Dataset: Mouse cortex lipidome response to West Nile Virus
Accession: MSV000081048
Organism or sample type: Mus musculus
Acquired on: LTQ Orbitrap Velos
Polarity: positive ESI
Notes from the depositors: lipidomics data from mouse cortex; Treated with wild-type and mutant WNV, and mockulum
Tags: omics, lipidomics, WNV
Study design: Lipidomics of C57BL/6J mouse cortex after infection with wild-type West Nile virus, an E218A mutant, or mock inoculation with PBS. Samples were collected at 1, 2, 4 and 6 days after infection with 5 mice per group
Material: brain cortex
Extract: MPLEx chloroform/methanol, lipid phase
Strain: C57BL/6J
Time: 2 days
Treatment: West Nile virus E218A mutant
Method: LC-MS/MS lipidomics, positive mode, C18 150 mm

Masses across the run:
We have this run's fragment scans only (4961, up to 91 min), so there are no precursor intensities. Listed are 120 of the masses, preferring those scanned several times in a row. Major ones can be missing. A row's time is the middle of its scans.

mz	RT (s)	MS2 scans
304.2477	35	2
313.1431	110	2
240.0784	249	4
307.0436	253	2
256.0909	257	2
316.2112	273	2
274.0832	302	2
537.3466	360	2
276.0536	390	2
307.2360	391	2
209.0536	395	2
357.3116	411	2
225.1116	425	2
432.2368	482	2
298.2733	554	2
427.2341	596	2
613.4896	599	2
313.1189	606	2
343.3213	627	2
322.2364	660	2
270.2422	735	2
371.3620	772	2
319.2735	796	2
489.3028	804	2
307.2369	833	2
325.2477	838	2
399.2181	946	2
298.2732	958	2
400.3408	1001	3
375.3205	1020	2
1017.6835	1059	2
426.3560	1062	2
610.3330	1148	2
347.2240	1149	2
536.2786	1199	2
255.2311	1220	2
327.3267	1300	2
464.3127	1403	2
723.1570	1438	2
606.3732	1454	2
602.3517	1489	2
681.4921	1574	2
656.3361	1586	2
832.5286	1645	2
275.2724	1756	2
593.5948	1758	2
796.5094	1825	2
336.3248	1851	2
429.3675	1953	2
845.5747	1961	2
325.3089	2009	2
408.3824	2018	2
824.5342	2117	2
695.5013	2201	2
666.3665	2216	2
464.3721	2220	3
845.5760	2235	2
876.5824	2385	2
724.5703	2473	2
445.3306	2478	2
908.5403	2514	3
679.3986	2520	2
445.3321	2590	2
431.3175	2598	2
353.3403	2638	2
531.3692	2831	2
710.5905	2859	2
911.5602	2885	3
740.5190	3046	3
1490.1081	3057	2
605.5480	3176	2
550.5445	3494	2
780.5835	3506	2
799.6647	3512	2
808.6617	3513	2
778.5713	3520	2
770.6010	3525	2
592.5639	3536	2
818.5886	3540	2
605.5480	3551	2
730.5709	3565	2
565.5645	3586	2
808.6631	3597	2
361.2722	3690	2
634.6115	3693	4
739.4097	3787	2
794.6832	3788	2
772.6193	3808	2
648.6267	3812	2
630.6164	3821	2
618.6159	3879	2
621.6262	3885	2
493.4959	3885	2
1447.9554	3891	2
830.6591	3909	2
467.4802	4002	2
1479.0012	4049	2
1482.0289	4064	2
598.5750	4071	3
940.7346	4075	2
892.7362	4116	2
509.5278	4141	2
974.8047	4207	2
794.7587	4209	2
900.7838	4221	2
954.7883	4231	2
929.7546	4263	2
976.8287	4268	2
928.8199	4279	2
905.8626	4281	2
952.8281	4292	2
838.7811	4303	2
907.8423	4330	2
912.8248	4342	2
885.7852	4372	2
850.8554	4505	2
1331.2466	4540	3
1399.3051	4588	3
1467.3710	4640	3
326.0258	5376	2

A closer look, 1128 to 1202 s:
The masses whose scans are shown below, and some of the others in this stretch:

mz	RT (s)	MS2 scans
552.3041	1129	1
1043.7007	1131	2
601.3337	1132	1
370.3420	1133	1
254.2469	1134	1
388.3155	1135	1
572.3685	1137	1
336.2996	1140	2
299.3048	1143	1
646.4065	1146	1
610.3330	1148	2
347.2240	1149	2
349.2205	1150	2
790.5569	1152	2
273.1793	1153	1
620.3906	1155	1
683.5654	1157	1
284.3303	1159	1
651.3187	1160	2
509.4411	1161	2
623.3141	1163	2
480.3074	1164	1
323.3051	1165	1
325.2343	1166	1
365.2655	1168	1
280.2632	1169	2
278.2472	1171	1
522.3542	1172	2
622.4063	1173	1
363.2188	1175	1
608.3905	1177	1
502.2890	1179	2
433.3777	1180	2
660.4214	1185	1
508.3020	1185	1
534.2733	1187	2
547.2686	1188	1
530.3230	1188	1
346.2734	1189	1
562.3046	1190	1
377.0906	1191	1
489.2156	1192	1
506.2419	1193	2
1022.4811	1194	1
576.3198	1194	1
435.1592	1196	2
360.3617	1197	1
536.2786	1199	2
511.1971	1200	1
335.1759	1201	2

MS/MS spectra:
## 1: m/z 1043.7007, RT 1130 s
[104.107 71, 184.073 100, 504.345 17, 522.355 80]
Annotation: Composition C52H105N2O14P2+; not identified further.
Peak assignments:
  m/z 104.107 C5H14NO+
  m/z 184.073 C5H15NO4P+

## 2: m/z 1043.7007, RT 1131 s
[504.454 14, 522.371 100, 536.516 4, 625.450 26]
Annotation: Composition C52H105N2O14P2+; not identified further. This scan alone may not settle the call. Much of the strong signal is not assigned to this ion.

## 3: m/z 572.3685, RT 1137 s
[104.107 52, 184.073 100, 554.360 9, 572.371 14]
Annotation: A weak lead: LPC 22:4, C30H54NO7P, [M+H]+.
Peak assignments:
  m/z 104.107 C5H14NO+
  m/z 184.073 C5H15NO4P+
  m/z 554.360 C30H53NO6P+ loss of H2O
  m/z 572.371 C30H55NO7P+ precursor

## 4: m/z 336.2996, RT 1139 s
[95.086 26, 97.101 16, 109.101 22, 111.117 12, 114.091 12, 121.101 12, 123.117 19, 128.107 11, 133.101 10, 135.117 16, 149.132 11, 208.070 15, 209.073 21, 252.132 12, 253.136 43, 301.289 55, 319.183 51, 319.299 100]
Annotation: Fragments with one fitting formula: 149.132 C11H17+, 135.117 C10H15+, 133.101 C10H13+, 123.117 C9H15+, 121.101 C9H13+, 114.091 C6H12NO+, 111.117 C8H15+, 109.101 C8H13+, 97.101 C7H13+, 95.086 C7H11+. Formula: undetermined. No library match.

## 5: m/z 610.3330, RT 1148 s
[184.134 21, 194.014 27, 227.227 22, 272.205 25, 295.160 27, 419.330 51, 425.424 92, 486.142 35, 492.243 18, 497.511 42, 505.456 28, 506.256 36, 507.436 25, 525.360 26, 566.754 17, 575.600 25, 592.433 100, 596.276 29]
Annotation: Likely siloxane background ion. This scan alone may not settle the call.

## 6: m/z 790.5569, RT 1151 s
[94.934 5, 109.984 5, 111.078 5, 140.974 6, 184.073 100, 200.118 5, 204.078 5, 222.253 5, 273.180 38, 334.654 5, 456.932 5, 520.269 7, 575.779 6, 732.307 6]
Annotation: Composition C42H81NO10P+; not identified further. Class: Glycerophospholipids.
Peak assignments:
  m/z 184.073 C5H15NO4P+
  m/z 204.078 C8H15NO3P+
  m/z 520.269 C24H43NO9P+

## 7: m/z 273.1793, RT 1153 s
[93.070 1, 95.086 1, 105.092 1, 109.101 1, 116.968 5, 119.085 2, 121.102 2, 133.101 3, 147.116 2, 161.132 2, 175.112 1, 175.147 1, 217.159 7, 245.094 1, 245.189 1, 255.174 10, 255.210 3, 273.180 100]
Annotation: Fragments with one fitting formula: 109.101 C8H13+, 95.086 C7H11+, 93.070 C7H9+. Formula: undetermined. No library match.

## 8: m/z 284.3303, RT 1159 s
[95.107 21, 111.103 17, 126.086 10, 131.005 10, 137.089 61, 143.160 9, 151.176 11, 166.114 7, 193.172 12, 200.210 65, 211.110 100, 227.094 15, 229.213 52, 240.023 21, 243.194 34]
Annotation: Best ion formula, uncertain: C19H42N+.

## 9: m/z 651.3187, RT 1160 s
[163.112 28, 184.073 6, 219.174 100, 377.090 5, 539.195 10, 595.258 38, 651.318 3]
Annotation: Mass differences fit C4H8 to 595.258. Fragments with one fitting formula: 163.112 C11H15O+. Formula: undetermined. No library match.

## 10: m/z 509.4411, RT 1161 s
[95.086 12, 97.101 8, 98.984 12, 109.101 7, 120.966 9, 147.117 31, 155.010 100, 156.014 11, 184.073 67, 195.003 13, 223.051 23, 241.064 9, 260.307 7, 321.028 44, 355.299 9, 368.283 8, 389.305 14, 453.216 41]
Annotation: Fragments with one fitting formula: 147.117 C11H15+, 109.101 C8H13+, 97.101 C7H13+, 95.086 C7H11+. Formula: undetermined. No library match.

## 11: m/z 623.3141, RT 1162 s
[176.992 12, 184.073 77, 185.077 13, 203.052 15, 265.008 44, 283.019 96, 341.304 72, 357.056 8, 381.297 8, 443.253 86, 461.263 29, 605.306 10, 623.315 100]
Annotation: Mass differences fit H2O to 605.306, C6H10O5 to 461.263, C6H12O6 to 443.253. Formula: undetermined. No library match.

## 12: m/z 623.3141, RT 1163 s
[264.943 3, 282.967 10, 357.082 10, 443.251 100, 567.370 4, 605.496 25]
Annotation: A weak lead: LPI 18:0, C27H53O12P, [M+Na]+. This scan alone may not settle the call.
Peak assignments:
  m/z 443.251 C21H41NaO6P+

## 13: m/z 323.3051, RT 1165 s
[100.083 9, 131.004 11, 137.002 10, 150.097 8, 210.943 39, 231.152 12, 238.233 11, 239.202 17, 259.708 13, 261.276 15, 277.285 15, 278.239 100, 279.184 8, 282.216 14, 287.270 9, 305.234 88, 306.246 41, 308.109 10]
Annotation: Best ion formula, uncertain: C20H39N2O+. This scan alone may not settle the call. Much of the strong signal is not assigned to this ion.

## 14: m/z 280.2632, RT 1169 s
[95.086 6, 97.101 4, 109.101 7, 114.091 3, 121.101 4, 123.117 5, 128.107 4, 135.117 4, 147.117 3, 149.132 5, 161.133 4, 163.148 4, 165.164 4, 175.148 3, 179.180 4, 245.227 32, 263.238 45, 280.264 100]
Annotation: Composition C18H34NO+; not identified further.
Peak assignments:
  m/z 95.086 C7H11+
  m/z 97.101 C7H13+
  m/z 109.101 C8H13+
  m/z 114.091 C6H12NO+
  m/z 121.101 C9H13+
  m/z 123.117 C9H15+
  m/z 128.107 C7H14NO+
  m/z 135.117 C10H15+
  m/z 147.117 C11H15+
  m/z 149.132 C11H17+
  m/z 163.148 C12H19+
  m/z 165.164 C12H21+
  m/z 179.180 C13H23+
  m/z 245.227 C18H29+ loss of H2O + NH3
  m/z 263.238 C18H31O+ loss of NH3
  m/z 280.264 C18H34NO+ precursor

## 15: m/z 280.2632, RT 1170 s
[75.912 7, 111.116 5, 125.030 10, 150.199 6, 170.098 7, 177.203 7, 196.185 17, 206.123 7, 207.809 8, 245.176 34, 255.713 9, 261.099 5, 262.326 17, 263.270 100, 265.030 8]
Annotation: Composition C18H34NO+; not identified further. This scan alone may not settle the call. Much of the strong signal is not assigned to this ion.

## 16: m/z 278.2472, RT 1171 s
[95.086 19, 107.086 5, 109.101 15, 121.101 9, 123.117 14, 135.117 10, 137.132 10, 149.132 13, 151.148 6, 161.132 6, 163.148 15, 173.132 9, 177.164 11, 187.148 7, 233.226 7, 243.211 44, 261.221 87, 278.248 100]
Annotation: Composition C18H32NO+; not identified further.
Peak assignments:
  m/z 95.086 C7H11+
  m/z 107.086 C8H11+
  m/z 109.101 C8H13+
  m/z 121.101 C9H13+
  m/z 123.117 C9H15+
  m/z 135.117 C10H15+
  m/z 137.132 C10H17+
  m/z 149.132 C11H17+
  m/z 151.148 C11H19+
  m/z 161.132 C12H17+
  m/z 163.148 C12H19+
  m/z 177.164 C13H21+
  m/z 233.226 C17H29+ loss of CH3NO
  m/z 243.211 C18H27+ loss of H2O + NH3
  m/z 261.221 C18H29O+ loss of NH3
  m/z 278.248 C18H32NO+ precursor

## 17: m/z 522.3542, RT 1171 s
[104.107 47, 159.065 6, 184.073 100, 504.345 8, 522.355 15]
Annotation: Level 3: LPC 18:1 | C26H52NO7P | [M+H]+. The chain is known only by its carbons and double bonds.
Peak assignments:
  m/z 104.107 C5H14NO+
  m/z 159.065 C7H11O4+
  m/z 184.073 C5H15NO4P+
  m/z 504.345 C26H51NO6P+ loss of H2O
  m/z 522.355 C26H53NO7P+ precursor

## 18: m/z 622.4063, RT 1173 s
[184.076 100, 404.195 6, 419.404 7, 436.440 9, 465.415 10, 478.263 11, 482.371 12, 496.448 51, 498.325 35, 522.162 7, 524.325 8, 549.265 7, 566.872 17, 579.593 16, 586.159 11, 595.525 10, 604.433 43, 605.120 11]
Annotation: A weak lead: PC 23:1;O, C31H60NO9P, [M+H]+.

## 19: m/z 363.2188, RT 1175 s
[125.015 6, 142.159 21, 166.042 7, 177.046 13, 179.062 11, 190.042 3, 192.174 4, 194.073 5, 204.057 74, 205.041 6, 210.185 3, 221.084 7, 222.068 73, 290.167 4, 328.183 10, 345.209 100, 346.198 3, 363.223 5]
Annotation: C21H32ClN2O+; most likely C21H31ClN2O as [M+H]+. No structure assigned.
Peak assignments:
  m/z 125.015 C7H6Cl+
  m/z 142.159 C9H20N+
  m/z 166.042 C9H9ClN+
  m/z 177.046 C11H10Cl+
  m/z 179.062 C11H12Cl+
  m/z 194.073 C11H13ClN+
  m/z 204.057 C12H11ClN+
  m/z 205.041 C12H10ClO+
  m/z 221.084 C12H14ClN2+
  m/z 222.068 C12H13ClNO+
  m/z 328.183 C21H27ClN+ loss of H2O + NH3
  m/z 345.209 C21H30ClN2+ loss of H2O
  m/z 363.223 C21H32ClN2O+ precursor

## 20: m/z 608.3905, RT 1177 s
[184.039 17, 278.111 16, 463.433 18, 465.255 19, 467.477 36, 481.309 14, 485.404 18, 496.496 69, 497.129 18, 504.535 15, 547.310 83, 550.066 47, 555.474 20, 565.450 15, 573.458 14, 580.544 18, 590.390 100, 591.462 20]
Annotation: Composition C30H59NO9P+; not identified further. This scan alone may not settle the call. Much of the strong signal is not assigned to this ion.

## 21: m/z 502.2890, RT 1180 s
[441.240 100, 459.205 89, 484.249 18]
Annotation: A weak lead: LPE 18:1, C23H46NO7P, [M+Na]+. Much of the strong signal is not assigned to this ion.

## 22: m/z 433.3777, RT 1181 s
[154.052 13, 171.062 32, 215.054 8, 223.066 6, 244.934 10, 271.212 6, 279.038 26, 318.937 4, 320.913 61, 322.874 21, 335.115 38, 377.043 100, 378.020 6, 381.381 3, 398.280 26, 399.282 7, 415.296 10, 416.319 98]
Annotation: Composition C27H49N2O2+; not identified further. This scan alone may not settle the call. Much of the strong signal is not assigned to this ion.

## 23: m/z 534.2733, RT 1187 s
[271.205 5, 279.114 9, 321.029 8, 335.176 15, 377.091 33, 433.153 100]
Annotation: Best ion formula, uncertain: C34H36N3O3+. This scan alone may not settle the call.
Peak assignments:
  m/z 271.205 C19H27O+
  m/z 279.114 C17H15N2O2+
  m/z 335.176 C21H23N2O2+
  m/z 377.091 C24H13N2O3+
  m/z 433.153 C28H21N2O3+

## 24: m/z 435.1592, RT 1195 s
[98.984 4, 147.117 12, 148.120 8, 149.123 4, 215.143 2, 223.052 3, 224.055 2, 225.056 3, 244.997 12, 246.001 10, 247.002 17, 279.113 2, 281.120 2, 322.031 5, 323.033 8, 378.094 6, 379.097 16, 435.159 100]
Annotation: Mass differences fit C4H8 to 379.097. Fragments with one fitting formula: 147.117 C11H15+. Formula: undetermined. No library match.

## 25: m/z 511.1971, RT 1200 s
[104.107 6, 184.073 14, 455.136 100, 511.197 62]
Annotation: Mass differences fit C4H8 to 455.136. Fragments with one fitting formula: 104.107 C5H14NO+. Formula: undetermined. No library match.

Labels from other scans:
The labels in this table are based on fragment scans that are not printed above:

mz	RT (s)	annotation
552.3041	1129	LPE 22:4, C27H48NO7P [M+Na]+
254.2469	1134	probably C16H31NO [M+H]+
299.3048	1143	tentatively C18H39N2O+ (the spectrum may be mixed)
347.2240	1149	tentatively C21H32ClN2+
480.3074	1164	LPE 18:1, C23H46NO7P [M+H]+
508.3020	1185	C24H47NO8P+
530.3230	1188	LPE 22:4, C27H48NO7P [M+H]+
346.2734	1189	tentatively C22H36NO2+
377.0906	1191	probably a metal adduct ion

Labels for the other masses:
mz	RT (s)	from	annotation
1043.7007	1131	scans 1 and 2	C52H105N2O14P2+
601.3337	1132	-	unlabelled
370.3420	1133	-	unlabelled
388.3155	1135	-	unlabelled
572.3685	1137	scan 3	tentatively LPC 22:4, C30H54NO7P [M+H]+
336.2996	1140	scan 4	unlabelled
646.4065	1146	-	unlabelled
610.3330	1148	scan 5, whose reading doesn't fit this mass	unlabelled
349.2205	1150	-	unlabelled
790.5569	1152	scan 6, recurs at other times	C42H81NO10P+ (perhaps background, or a peak's tail)
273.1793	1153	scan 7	unlabelled
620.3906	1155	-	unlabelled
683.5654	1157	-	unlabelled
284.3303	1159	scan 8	tentatively C19H42N+
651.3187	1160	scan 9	unlabelled
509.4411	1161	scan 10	unlabelled
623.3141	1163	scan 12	tentatively LPI 18:0, C27H53O12P [M+Na]+
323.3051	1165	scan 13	tentatively C20H39N2O+ (the spectrum may be mixed)
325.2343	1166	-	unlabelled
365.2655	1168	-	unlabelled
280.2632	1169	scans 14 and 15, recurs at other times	C18H34NO+ (perhaps background, or a peak's tail)
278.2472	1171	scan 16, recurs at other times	C18H32NO+ (perhaps background, or a peak's tail)
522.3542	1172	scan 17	LPC 18:1, C26H52NO7P [M+H]+
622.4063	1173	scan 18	tentatively PC 23:1;O, C31H60NO9P [M+H]+
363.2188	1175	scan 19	probably C21H31ClN2O [M+H]+
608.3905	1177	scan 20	probably C30H59NO9P+ (the spectrum may be mixed)
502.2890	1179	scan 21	tentatively LPE 18:1, C23H46NO7P [M+Na]+ (the spectrum may be mixed)
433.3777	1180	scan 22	probably C27H49N2O2+ (the spectrum may be mixed)
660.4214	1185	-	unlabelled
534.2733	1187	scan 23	tentatively C34H36N3O3+
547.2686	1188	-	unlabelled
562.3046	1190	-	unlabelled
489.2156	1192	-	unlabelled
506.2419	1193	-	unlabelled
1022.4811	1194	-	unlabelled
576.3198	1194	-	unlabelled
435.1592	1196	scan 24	unlabelled
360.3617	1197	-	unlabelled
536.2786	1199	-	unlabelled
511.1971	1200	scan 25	unlabelled
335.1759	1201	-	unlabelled